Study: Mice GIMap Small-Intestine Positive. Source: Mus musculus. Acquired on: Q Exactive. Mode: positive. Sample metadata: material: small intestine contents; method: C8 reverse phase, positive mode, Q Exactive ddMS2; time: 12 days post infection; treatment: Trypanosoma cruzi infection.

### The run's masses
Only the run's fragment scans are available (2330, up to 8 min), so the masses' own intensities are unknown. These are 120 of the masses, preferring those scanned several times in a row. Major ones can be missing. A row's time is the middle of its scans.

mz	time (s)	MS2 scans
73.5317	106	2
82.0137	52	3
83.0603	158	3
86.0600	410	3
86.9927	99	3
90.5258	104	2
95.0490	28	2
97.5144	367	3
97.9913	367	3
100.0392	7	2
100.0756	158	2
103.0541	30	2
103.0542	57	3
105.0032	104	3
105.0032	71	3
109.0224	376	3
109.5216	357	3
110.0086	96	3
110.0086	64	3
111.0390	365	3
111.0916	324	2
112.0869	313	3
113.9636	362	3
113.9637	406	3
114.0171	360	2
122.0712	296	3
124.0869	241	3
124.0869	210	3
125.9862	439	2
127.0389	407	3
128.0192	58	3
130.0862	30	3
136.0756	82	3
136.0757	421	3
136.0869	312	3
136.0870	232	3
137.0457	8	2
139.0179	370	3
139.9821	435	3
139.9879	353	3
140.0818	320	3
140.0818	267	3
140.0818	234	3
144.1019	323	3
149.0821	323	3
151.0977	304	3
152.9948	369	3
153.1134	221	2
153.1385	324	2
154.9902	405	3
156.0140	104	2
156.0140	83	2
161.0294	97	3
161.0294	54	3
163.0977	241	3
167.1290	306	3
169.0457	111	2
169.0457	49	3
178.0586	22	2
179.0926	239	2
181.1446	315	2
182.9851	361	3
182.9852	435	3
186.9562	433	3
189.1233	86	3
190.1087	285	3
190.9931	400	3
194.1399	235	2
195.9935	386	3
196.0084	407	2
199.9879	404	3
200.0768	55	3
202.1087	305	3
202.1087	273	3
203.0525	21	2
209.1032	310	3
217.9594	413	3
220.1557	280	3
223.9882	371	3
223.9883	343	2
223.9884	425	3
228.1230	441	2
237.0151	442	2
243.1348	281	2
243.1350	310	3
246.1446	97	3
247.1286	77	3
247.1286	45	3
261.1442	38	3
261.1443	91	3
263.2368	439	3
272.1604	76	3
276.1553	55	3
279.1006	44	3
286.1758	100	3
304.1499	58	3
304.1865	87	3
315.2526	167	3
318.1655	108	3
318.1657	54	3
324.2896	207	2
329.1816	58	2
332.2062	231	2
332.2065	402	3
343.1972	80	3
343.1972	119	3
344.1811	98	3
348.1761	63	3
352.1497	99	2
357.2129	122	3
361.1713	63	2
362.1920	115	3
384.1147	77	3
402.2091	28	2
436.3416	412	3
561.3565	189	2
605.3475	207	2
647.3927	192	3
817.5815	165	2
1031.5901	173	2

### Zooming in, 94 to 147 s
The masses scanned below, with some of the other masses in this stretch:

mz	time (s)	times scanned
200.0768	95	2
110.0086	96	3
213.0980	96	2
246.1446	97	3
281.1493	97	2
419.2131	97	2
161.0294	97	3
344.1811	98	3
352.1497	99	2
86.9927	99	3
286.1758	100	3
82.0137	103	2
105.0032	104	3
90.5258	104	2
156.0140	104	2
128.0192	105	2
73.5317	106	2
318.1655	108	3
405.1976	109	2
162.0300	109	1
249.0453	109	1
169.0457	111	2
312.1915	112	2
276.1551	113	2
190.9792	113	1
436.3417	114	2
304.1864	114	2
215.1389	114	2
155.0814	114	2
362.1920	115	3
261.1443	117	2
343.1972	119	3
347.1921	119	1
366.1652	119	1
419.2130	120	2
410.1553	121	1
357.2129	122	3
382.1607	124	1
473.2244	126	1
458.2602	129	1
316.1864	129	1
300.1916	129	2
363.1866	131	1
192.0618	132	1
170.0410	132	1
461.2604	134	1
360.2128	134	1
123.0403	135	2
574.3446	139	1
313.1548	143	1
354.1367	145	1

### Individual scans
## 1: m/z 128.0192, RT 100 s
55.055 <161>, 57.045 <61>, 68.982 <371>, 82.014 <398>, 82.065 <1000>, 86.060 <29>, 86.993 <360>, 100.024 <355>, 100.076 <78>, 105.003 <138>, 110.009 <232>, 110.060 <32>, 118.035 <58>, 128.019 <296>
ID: Probably not a sample metabolite as such: magnesium adduct ion, MgC3H6NO3+. A better scan would help confirm this.

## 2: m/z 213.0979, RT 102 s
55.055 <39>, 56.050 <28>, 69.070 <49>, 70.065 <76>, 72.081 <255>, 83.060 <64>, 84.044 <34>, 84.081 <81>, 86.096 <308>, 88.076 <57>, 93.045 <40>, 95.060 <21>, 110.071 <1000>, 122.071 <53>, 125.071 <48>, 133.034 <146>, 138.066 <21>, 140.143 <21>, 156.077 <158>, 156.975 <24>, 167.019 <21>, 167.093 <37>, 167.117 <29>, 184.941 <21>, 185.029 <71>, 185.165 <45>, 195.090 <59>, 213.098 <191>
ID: [M+H]+ of C8H12N4O3; a weak lead is Gly-his, NCC(=O)NC(Cc1cnc[nH]1)C(=O)O or something close to it.
Ranked candidates for C8H12N4O3 [M+H]+: Gly-his, NCC(=O)NC(Cc1cnc[nH]1)C(=O)O 0.41 | something else 0.59

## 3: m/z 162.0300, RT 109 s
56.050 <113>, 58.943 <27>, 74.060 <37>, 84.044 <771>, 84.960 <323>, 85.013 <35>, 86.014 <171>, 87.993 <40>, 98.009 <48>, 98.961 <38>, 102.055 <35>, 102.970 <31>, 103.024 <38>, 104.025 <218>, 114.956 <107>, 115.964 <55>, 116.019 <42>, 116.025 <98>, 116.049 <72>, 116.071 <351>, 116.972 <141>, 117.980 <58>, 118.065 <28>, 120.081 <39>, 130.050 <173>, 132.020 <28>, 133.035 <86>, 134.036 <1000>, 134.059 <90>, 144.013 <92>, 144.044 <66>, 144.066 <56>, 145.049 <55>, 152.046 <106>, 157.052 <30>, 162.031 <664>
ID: Precursor loses CO to 134.036, C2H7N to 116.972. By mass alone: 84.044 C4H6NO+, 56.050 C3H6N+. Commonly read as 84.044 (glutamate or glutamine fragment), though other structures fit. No formula scored well. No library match.

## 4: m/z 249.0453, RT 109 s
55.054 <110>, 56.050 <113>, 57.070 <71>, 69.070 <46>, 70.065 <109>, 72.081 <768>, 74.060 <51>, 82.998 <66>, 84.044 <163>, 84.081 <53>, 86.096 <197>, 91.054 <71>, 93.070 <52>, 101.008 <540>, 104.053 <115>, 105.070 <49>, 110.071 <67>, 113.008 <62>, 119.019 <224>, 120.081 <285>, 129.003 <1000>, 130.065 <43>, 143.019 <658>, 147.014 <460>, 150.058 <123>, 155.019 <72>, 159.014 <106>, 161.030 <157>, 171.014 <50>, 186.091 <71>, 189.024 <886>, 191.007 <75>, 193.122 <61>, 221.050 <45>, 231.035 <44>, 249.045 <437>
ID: Precursor loses C2H4O2 to 189.024. By mass alone: 56.050 C3H6N+. No formula scored well. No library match.

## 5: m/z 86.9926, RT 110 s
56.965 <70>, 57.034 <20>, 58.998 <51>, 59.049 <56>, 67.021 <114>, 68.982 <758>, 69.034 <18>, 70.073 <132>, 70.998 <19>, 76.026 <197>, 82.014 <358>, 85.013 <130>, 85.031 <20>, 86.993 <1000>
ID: Precursor loses H2O to 68.982. No formula scored well. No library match.

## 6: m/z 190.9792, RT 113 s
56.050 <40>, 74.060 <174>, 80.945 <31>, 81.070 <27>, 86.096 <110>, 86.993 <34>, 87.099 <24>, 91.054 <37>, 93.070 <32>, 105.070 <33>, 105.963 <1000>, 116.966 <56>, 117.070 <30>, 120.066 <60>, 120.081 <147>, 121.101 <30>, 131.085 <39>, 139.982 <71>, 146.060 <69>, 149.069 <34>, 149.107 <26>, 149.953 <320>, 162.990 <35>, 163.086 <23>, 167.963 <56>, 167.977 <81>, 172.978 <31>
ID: No formula scored well. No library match.

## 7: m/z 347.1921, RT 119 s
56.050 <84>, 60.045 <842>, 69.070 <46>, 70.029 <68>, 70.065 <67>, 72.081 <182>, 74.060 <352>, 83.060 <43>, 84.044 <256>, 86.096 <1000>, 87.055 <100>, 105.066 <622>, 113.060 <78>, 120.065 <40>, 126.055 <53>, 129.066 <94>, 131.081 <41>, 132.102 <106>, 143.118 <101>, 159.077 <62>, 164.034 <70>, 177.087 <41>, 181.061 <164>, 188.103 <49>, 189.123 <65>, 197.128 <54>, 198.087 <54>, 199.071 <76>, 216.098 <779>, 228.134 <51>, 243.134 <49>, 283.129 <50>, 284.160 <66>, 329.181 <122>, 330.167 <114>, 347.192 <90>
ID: Precursor loses NH3 to 330.167, H2O to 329.181. [M+H]+ of C14H26N4O6; a weak lead is Ser-Gln-Ile, CCC(C)C(NC(=O)C(CCC(N)=O)NC(=O)C(N)CO)C(=O)O or something close to it. Likely class: Carboxylic acids and derivatives.
Ranked candidates for C14H26N4O6 [M+H]+: Ser-Gln-Ile, CCC(C)C(NC(=O)C(CCC(N)=O)NC(=O)C(N)CO)C(=O)O 0.13 | Ser-Gln-Leu, CC(C)CC(NC(=O)C(CCC(N)=O)NC(=O)C(N)CO)C(=O)O 0.10 | something else 0.77

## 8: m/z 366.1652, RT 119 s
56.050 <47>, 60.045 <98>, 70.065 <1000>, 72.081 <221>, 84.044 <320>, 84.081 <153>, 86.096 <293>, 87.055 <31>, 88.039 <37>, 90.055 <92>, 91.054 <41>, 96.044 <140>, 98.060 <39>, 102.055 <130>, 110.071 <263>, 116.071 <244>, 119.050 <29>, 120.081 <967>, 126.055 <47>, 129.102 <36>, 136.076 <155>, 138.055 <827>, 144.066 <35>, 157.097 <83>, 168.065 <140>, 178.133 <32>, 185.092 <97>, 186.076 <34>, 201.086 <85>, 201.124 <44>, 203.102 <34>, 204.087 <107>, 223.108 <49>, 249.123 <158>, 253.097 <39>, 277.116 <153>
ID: Likely formula C17H23N3O6 ([M+H]+, ion C17H24N3O6+).

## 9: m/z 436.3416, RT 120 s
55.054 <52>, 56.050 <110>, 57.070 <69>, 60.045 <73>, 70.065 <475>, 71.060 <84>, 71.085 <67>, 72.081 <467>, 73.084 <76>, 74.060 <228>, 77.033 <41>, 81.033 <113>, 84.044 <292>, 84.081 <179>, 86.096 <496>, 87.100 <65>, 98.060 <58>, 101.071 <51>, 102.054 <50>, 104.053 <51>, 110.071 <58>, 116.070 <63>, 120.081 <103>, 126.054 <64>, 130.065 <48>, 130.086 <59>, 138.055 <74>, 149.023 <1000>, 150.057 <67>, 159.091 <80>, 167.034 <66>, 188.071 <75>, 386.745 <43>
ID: Ion formula C26H46NO4+; adduct and structure open. A better scan would help confirm this.

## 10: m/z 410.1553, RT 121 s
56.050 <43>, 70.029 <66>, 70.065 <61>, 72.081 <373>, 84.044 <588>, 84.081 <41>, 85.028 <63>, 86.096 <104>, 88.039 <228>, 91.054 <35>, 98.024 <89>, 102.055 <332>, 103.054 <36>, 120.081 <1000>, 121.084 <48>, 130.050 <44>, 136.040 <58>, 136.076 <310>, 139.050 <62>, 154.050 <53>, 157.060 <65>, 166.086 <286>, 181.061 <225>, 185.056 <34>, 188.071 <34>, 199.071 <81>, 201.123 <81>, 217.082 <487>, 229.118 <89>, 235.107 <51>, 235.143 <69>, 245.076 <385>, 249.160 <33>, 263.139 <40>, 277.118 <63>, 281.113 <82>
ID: [M+H]+ of C18H23N3O8; a weak lead is Asp-Glu-Phe, NC(CC(=O)O)C(=O)NC(CCC(=O)O)C(=O)NC(Cc1ccccc1)C(=O)O or something close to it.

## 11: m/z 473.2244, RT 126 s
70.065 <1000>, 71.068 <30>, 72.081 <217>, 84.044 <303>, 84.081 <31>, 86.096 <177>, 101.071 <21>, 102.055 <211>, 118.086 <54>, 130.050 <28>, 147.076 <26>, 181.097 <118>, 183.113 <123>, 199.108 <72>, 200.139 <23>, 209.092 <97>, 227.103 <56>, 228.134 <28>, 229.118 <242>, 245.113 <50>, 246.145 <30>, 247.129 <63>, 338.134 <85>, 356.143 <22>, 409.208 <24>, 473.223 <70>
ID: Likely formula C20H32N4O9 ([M+H]+, ion C20H33N4O9+). Likely class: Polypeptides. A better scan would help confirm this.
Ranked candidates for C20H32N4O9 [M+H]+: CCC(C)C(NC(=O)C(N)CC(=O)O)C(=O)N1CCCC1C(=O)NC(CCC(=O)O)C(=O)O (in silico) 0.09 | CC(C)CC(NC(=O)C(N)CC(=O)O)C(=O)N1CCCC1C(=O)NC(CCC(=O)O)C(=O)O (in silico) 0.03 | something else 0.88

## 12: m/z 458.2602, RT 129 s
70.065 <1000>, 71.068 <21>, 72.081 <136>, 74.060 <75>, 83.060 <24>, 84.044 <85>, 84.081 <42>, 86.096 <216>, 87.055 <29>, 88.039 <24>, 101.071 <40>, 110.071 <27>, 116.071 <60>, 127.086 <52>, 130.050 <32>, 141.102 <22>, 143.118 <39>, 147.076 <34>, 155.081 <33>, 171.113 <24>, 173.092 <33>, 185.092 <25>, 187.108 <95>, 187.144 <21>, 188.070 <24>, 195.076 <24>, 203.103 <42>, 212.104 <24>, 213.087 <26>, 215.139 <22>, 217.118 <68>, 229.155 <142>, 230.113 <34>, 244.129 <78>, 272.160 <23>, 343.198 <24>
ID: Ion formula probably C20H36N5O7+.

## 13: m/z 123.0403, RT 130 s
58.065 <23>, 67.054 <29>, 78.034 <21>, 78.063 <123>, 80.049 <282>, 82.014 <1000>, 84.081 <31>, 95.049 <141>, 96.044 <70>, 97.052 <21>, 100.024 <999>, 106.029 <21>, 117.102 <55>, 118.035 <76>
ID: Probably not a sample metabolite as such: magnesium adduct ion, MgC4H7N2O+.

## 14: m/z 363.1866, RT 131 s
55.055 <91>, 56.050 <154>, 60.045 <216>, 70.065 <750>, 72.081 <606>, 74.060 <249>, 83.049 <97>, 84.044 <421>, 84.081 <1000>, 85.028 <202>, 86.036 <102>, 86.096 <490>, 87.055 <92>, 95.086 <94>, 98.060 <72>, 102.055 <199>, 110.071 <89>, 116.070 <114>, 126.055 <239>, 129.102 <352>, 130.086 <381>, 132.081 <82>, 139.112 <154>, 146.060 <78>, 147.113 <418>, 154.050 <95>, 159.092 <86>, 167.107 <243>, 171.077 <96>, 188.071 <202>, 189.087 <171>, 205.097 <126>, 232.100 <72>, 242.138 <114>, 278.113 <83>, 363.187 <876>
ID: By mass alone: 86.096 C5H12N+, 84.081 C5H10N+, 84.044 C4H6NO+, 72.081 C4H10N+, 70.065 C4H8N+. Commonly read as 86.096 (leucine or isoleucine immonium), 84.081 (lysine or pipecolate immonium), 84.044 (glutamate or glutamine fragment), though other structures fit. Candidate ion formulas, none certain: C14H27N4O7+, score 0.09. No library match.

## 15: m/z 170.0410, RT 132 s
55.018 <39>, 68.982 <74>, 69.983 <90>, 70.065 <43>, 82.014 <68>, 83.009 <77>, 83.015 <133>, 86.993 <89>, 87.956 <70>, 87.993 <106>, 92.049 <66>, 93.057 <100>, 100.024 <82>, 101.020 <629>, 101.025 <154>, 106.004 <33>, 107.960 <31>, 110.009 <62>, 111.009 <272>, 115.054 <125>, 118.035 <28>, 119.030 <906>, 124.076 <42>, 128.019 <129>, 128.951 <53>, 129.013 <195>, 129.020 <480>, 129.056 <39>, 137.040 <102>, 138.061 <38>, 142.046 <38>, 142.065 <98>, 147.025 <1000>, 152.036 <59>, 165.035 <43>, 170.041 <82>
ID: No formula scored well. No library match.

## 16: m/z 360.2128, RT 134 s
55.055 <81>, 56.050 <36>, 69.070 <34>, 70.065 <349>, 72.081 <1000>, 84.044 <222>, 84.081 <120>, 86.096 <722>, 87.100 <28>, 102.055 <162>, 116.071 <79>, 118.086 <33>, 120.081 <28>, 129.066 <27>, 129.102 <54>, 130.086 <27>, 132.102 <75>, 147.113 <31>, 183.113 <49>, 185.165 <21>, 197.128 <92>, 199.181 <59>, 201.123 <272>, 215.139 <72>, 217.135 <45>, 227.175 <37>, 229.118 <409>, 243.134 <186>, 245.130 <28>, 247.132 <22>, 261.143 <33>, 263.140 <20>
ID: Likely formula C16H29N3O6 ([M+H]+, ion C16H30N3O6+).
Ranked candidates for C16H29N3O6 [M+H]+: Val-Glu-Ile, CCC(C)C(NC(=O)C(CCC(=O)O)NC(=O)C(N)C(C)C)C(=O)O 0.07 | Glu-Val-Ile, CCC(C)C(NC(=O)C(NC(=O)C(N)CCC(=O)O)C(C)C)C(=O)O 0.03 | something else 0.90

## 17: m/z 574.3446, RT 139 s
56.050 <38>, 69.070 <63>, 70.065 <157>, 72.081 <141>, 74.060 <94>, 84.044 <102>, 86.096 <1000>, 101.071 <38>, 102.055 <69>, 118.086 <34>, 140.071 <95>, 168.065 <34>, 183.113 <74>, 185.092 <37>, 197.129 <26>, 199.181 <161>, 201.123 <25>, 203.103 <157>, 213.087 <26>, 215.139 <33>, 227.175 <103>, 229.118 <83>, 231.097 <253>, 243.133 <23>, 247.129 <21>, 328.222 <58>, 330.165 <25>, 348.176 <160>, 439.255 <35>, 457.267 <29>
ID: Likely formula C26H47N5O9 ([M+H]+, ion C26H48N5O9+).

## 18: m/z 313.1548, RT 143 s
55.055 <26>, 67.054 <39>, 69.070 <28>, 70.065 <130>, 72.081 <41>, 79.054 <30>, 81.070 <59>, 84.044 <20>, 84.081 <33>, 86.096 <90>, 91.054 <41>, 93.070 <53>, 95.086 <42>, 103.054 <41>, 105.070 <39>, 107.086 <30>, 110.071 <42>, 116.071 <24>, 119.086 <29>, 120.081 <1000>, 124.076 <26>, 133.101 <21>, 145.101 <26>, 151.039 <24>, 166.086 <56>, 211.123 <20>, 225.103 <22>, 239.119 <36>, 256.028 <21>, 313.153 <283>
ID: Likely Phe-Phe, NC(Cc1ccccc1)C(=O)NC(Cc1ccccc1)C(=O)O or a close isomer (C18H20N2O3, [M+H]+). Likely class: Carboxylic acids and derivatives.

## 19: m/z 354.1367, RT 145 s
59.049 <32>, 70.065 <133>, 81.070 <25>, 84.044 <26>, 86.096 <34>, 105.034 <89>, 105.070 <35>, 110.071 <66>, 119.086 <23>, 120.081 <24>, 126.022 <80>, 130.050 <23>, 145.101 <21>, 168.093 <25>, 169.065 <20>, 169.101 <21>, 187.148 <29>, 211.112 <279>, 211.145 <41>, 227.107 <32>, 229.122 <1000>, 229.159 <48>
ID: Ion formula probably C17H24NO5S+. A better scan would help confirm this.

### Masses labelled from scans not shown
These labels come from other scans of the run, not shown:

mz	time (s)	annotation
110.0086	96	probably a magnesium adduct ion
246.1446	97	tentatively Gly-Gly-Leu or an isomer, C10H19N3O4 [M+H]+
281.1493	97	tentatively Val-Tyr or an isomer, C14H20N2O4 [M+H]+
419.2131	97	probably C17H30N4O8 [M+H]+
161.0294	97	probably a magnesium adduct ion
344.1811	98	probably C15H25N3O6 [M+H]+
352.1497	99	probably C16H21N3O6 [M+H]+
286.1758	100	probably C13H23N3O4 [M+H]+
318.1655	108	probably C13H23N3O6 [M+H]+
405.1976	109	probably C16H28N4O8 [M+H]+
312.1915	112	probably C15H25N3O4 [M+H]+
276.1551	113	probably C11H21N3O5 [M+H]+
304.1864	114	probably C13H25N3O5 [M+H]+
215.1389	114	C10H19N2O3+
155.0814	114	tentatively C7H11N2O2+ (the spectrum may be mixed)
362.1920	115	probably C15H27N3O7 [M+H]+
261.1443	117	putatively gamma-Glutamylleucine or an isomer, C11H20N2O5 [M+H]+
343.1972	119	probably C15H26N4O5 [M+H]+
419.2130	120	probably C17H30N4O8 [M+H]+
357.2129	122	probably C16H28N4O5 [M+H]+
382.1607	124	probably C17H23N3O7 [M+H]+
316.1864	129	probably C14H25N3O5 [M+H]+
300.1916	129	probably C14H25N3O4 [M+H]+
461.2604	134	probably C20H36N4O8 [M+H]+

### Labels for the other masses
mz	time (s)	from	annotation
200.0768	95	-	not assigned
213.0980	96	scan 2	tentatively Gly-his or an isomer, C8H12N4O3 [M+H]+
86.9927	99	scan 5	not assigned
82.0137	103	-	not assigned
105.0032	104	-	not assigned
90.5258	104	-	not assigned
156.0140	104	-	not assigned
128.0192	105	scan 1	probably a magnesium adduct ion
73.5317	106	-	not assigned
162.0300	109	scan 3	not assigned
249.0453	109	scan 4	not assigned
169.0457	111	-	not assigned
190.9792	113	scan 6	not assigned
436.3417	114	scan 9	probably C26H46NO4+
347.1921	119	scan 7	tentatively Ser-Gln-Ile or an isomer, C14H26N4O6 [M+H]+
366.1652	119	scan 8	probably C17H23N3O6 [M+H]+
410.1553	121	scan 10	tentatively Asp-Glu-Phe or an isomer, C18H23N3O8 [M+H]+
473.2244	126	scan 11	probably C20H32N4O9 [M+H]+
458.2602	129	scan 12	tentatively C20H36N5O7+
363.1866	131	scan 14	not assigned
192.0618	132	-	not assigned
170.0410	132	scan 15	not assigned
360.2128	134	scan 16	probably C16H29N3O6 [M+H]+
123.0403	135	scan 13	probably a magnesium adduct ion
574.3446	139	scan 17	probably C26H47N5O9 [M+H]+
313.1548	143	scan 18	likely Phe-Phe or an isomer, C18H20N2O3 [M+H]+
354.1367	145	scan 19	tentatively C17H24NO5S+